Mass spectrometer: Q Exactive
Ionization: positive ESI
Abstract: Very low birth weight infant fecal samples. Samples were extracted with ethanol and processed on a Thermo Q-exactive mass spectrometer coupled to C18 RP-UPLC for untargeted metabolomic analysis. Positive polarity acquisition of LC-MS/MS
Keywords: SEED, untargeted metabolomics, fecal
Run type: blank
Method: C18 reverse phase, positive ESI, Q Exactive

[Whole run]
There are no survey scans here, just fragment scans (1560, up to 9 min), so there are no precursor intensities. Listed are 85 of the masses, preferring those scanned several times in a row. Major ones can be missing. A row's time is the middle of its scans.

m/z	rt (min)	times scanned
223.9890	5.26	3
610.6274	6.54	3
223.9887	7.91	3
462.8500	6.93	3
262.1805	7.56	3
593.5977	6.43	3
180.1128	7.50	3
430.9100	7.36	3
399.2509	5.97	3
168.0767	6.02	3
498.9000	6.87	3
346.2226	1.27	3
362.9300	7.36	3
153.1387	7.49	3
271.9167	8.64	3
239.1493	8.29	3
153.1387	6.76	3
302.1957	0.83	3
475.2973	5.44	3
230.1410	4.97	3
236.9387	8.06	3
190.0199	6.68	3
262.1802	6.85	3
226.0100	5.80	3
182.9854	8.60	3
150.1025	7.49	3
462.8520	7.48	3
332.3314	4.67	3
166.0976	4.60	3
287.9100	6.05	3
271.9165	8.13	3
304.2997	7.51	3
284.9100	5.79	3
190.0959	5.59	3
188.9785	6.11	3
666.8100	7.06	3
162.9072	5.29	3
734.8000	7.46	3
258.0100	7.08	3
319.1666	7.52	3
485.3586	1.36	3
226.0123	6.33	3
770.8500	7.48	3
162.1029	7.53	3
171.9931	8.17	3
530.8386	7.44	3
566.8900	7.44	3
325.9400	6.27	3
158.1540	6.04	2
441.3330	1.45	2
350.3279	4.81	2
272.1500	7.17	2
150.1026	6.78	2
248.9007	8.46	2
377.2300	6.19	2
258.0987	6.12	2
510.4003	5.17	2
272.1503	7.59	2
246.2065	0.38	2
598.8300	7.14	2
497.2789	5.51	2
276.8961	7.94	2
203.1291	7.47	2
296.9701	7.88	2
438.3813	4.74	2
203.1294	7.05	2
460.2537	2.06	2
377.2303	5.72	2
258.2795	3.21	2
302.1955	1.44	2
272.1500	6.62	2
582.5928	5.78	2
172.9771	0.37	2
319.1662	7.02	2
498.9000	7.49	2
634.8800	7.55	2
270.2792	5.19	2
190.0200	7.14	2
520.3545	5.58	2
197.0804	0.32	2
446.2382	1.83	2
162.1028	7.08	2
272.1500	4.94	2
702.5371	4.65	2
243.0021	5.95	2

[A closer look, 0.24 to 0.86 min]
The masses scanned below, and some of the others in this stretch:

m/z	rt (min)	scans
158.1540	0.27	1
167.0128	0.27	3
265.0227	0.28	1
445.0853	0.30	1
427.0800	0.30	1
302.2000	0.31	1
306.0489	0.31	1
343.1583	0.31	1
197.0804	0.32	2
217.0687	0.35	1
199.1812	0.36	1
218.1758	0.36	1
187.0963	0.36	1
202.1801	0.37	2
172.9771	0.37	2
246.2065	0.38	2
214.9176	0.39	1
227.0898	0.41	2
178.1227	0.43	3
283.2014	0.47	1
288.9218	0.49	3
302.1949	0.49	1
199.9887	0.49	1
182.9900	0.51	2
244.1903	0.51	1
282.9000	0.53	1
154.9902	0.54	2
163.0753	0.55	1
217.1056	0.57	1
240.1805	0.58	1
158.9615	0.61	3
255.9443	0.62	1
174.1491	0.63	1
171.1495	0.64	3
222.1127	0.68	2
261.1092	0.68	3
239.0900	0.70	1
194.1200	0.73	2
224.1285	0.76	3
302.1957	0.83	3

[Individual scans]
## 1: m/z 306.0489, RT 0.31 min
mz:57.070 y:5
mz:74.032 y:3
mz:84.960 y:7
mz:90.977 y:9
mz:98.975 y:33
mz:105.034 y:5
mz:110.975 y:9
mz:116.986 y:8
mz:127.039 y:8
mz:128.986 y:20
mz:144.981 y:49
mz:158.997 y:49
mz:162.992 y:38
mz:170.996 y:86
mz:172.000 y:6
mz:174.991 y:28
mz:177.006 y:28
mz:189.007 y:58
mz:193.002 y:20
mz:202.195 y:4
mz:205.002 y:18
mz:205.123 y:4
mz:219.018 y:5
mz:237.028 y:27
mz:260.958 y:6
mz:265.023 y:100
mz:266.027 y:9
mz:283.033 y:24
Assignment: Likely metal adduct ion. Confidence 0.81.

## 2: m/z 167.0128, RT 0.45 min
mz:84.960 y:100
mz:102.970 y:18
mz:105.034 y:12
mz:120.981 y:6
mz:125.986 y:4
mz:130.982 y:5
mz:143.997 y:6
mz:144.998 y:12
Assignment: Likely inorganic or metal-containing ion. Confidence 0.80.

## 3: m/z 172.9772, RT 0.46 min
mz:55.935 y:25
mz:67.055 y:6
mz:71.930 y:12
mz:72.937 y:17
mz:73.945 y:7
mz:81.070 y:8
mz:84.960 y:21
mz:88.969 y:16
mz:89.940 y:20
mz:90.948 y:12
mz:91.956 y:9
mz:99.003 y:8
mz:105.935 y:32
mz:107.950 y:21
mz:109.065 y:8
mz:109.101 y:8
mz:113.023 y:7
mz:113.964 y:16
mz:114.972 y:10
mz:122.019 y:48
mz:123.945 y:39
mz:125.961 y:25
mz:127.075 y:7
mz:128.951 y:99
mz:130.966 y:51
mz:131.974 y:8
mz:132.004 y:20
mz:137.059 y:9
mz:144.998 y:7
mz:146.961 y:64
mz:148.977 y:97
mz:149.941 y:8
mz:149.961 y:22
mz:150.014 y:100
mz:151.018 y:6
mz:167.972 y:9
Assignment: Likely inorganic or metal-containing ion. Confidence 0.80.

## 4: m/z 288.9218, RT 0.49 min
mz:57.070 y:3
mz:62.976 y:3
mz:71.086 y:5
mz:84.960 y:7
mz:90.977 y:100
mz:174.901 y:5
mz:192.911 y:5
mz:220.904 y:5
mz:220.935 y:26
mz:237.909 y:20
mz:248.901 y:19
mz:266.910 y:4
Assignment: Likely inorganic or metal-containing ion. Confidence 0.80.

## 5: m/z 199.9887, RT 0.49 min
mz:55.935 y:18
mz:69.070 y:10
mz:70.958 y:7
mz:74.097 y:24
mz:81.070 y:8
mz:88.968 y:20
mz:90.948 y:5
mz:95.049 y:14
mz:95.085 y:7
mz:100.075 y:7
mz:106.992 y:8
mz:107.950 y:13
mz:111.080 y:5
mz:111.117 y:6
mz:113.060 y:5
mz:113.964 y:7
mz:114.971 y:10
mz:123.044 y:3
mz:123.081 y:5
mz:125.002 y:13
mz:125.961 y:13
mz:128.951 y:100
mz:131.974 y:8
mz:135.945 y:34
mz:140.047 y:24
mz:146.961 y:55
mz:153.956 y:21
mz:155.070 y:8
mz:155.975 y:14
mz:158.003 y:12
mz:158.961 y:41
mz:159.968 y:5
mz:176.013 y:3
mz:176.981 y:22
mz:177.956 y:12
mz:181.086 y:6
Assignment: Likely inorganic or metal-containing ion. Confidence 0.80.

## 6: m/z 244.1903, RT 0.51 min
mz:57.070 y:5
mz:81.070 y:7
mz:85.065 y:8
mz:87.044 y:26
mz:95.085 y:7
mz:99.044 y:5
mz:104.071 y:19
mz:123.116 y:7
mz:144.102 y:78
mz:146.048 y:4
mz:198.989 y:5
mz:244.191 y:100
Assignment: Likely formula C13H25NO3 ([M+H]+, ion C13H26NO3+). Confidence 0.95.
Annotated peaks:
57.070: C4H9+
81.070: C6H9+
85.065: C5H9O+
87.044: C4H7O2+
95.085: C7H11+
99.044: C5H7O2+
104.071: C4H10NO2+
123.116: C9H15+
144.102: C7H14NO2+
244.191: precursor
Chance of each structure for C13H25NO3 [M+H]+:
CC1(C)CC(O)CC(C)(C)N1CCCC(=O)O 10%
CC(=O)OCCN1C(C)(C)CC(O)CC1(C)C (in silico) 3%
other 87%

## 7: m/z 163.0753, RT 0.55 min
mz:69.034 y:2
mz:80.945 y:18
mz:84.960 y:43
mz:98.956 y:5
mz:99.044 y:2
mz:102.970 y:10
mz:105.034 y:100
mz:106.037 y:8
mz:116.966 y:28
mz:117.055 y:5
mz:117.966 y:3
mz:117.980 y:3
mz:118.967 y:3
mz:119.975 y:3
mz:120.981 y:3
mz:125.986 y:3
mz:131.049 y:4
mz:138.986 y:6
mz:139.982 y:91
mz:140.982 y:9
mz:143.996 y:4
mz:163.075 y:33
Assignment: Composition C10H11O2+; not identified further. May be an in-source fragment. Some main peaks are unassigned, so the spectrum may be mixed.

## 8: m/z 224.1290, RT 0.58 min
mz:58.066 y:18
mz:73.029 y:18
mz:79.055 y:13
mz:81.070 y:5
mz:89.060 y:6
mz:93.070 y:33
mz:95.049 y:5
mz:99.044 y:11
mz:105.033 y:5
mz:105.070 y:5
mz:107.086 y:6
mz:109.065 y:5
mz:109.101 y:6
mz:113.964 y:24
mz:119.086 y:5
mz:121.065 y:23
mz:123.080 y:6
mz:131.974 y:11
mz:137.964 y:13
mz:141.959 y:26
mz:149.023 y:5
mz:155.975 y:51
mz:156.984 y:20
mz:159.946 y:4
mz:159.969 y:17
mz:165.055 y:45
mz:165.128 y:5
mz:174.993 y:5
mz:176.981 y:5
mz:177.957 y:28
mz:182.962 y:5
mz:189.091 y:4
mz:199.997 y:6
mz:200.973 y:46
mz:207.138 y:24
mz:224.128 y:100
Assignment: Composition C12H18NO3+; not identified further. This scan alone may not settle the call.

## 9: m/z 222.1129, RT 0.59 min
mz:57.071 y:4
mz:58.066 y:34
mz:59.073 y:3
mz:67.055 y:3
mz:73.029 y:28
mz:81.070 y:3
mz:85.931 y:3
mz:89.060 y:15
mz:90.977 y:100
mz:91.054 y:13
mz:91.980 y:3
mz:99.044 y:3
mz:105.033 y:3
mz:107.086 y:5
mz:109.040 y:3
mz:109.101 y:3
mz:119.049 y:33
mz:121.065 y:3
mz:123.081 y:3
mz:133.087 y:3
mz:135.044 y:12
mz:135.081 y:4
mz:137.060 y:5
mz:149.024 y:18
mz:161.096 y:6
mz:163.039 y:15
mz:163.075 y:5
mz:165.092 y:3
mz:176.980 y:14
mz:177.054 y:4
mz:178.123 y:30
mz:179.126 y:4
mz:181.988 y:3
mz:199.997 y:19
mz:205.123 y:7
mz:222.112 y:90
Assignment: Best ion formula, uncertain: C12H16NO3+. Confidence 0.61.
Annotated peaks:
58.066: C3H8N+
73.029: C3H5O2+
91.054: C7H7+
107.086: C8H11+
119.049: C8H7O+
135.044: C8H7O2+
135.081: C9H11O+
137.060: C8H9O2+
149.024: C8H5O3+
161.096: C11H13O+
163.039: C9H7O3+
163.075: C10H11O2+
178.123: C11H16NO+
222.112: precursor

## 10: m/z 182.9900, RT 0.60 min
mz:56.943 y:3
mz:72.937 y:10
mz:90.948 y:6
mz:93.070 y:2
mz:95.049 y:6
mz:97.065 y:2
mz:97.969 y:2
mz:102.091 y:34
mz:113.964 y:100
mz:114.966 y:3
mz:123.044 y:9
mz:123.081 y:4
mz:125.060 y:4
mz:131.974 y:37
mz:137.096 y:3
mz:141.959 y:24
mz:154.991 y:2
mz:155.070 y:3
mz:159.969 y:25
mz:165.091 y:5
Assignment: Likely inorganic or metal-containing ion. This scan alone may not settle the call. Confidence 0.78.

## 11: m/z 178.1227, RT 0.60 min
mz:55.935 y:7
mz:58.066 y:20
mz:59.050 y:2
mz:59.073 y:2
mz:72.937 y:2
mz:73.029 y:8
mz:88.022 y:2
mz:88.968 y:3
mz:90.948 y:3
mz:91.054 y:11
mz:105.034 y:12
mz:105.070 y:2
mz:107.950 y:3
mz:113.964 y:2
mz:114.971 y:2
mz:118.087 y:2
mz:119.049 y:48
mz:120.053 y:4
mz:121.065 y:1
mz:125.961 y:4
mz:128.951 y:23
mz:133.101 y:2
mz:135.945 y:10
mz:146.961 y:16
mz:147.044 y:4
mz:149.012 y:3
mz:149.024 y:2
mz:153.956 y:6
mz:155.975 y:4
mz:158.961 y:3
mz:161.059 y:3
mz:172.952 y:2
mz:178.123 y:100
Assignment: Likely formula C11H16NO ([M]+, ion C11H16NO+). Confidence 0.83.
Annotated peaks:
58.066: C3H8N+
59.050: C3H7O+
91.054: C7H7+
105.034: C7H5O+
119.049: C8H7O+
133.101: C10H13+
178.123: precursor
Chance of each structure for C11H16NO [M]+:
trimethyl(phenacyl)azanium, C[N+](C)(C)CC(=O)c1ccccc1 52%
other 48%

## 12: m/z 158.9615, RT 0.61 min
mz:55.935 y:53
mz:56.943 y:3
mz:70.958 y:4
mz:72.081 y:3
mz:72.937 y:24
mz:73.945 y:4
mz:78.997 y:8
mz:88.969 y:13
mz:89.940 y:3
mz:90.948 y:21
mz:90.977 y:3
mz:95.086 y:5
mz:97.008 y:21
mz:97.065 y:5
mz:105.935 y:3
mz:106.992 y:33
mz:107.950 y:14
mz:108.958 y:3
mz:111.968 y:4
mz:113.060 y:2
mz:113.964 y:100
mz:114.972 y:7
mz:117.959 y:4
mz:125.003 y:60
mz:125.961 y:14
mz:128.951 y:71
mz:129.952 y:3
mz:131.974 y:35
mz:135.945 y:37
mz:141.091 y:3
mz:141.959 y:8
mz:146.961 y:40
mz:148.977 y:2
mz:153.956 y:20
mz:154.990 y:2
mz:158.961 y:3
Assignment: Likely salt cluster ion. Confidence 0.80.

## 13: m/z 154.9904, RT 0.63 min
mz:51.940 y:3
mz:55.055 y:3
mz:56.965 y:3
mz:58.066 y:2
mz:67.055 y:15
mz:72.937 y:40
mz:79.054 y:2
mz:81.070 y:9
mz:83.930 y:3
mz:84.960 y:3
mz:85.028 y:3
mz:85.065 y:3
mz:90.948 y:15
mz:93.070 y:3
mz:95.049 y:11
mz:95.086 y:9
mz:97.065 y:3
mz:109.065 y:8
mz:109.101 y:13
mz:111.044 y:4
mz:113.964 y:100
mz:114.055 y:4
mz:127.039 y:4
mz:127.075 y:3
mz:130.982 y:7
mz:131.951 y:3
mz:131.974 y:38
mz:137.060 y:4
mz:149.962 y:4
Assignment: Likely iron adduct ion: FeC4H7N2O+. Confidence 0.96.

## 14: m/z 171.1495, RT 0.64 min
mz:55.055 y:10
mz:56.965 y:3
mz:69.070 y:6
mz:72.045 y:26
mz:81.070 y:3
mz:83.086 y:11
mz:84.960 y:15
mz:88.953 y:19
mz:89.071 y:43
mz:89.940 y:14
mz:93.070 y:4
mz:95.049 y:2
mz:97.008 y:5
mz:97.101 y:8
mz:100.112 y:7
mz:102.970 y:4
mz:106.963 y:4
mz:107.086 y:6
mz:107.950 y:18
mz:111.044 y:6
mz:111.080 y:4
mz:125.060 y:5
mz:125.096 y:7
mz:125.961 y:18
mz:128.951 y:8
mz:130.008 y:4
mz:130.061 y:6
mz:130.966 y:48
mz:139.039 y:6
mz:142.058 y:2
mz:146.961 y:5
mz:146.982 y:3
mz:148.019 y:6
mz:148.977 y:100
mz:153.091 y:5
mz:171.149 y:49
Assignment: Best ion formula, uncertain: C9H19N2O+. Some main peaks are unassigned, so the spectrum may be mixed.

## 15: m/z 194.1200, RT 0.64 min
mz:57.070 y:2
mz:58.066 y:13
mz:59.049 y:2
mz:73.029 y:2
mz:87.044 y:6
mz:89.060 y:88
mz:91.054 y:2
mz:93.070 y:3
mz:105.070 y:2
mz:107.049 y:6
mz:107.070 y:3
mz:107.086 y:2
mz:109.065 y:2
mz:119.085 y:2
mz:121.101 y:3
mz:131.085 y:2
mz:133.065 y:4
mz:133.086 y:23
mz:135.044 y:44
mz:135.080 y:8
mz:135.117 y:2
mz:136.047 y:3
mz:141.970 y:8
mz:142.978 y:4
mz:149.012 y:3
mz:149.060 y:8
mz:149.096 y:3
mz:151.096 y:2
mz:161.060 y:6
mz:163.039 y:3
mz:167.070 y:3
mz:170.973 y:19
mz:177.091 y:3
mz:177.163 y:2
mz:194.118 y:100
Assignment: Likely formula C11H15NO2 ([M+H]+, ion C11H16NO2+). Confidence 0.86.
Annotated peaks:
58.066: C3H8N+
87.044: C4H7O2+
107.049: C7H7O+
133.065: C9H9O+
135.044: C8H7O2+
135.080: C9H11O+
149.060: C9H9O2+
194.118: precursor

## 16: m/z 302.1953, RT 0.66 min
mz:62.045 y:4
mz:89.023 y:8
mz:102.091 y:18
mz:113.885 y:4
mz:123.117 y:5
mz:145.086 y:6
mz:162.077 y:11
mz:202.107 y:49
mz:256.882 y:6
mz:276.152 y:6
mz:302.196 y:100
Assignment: Best ion formula, uncertain: C15H28NO5+. Confidence 0.52.
Annotated peaks:
89.023: C3H5O3+
102.091: C5H12NO+
123.117: C9H15+
145.086: C7H13O3+
162.077: C6H12NO4+
202.107: C9H16NO4+
302.196: precursor

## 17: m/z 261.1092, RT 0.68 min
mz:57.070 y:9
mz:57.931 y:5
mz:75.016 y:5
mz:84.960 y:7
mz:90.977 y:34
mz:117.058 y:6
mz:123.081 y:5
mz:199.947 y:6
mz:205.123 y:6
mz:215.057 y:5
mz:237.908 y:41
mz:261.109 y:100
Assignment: Composition C13H18NaO4+; not identified further. This ion alone may not settle the call.

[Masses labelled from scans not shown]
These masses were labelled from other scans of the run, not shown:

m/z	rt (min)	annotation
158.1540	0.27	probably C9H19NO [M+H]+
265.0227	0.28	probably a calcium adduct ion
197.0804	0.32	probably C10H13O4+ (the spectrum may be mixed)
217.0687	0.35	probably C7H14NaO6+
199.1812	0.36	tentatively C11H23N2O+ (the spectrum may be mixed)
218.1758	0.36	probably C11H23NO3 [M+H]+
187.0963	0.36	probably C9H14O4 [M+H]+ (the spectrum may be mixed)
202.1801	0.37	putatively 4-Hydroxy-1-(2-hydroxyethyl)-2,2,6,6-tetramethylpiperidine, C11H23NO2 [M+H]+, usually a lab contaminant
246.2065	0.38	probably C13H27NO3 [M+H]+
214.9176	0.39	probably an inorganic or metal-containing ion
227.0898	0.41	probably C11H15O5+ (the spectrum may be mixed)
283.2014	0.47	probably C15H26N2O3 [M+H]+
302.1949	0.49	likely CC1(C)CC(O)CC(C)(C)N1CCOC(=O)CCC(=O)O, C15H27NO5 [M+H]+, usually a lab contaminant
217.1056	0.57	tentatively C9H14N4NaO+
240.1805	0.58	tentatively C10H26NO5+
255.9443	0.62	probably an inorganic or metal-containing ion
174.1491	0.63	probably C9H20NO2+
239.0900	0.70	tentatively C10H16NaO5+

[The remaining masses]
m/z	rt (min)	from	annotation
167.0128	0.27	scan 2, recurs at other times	probably an inorganic or metal-containing ion (perhaps background, or a peak's tail)
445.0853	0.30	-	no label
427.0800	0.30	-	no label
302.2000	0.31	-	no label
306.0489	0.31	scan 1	probably a metal adduct ion
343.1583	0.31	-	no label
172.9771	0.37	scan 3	probably an inorganic or metal-containing ion
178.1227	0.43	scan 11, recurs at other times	probably C11H16NO [M]+ (perhaps background, or a peak's tail)
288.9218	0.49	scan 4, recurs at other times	probably an inorganic or metal-containing ion (perhaps background, or a peak's tail)
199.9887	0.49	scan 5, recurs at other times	probably an inorganic or metal-containing ion (perhaps background, or a peak's tail)
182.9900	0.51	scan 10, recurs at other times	probably an inorganic or metal-containing ion (perhaps background, or a peak's tail)
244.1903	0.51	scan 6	probably C13H25NO3 [M+H]+
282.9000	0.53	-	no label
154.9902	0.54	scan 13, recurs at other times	probably an iron adduct ion (perhaps background, or a peak's tail)
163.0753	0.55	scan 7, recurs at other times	probably C10H11O2+ (the spectrum may be mixed) (perhaps background, or a peak's tail)
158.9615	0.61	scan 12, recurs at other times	probably a salt cluster ion (perhaps background, or a peak's tail)
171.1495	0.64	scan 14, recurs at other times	tentatively C9H19N2O+ (the spectrum may be mixed) (perhaps background, or a peak's tail)
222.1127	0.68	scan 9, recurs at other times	tentatively C12H16NO3+ (perhaps background, or a peak's tail)
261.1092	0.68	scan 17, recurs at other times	probably C13H18NaO4+ (perhaps background, or a peak's tail)
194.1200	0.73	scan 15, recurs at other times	probably C11H15NO2 [M+H]+ (perhaps background, or a peak's tail)
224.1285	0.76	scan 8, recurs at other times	probably C12H18NO3+ (perhaps background, or a peak's tail)
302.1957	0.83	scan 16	tentatively C15H28NO5+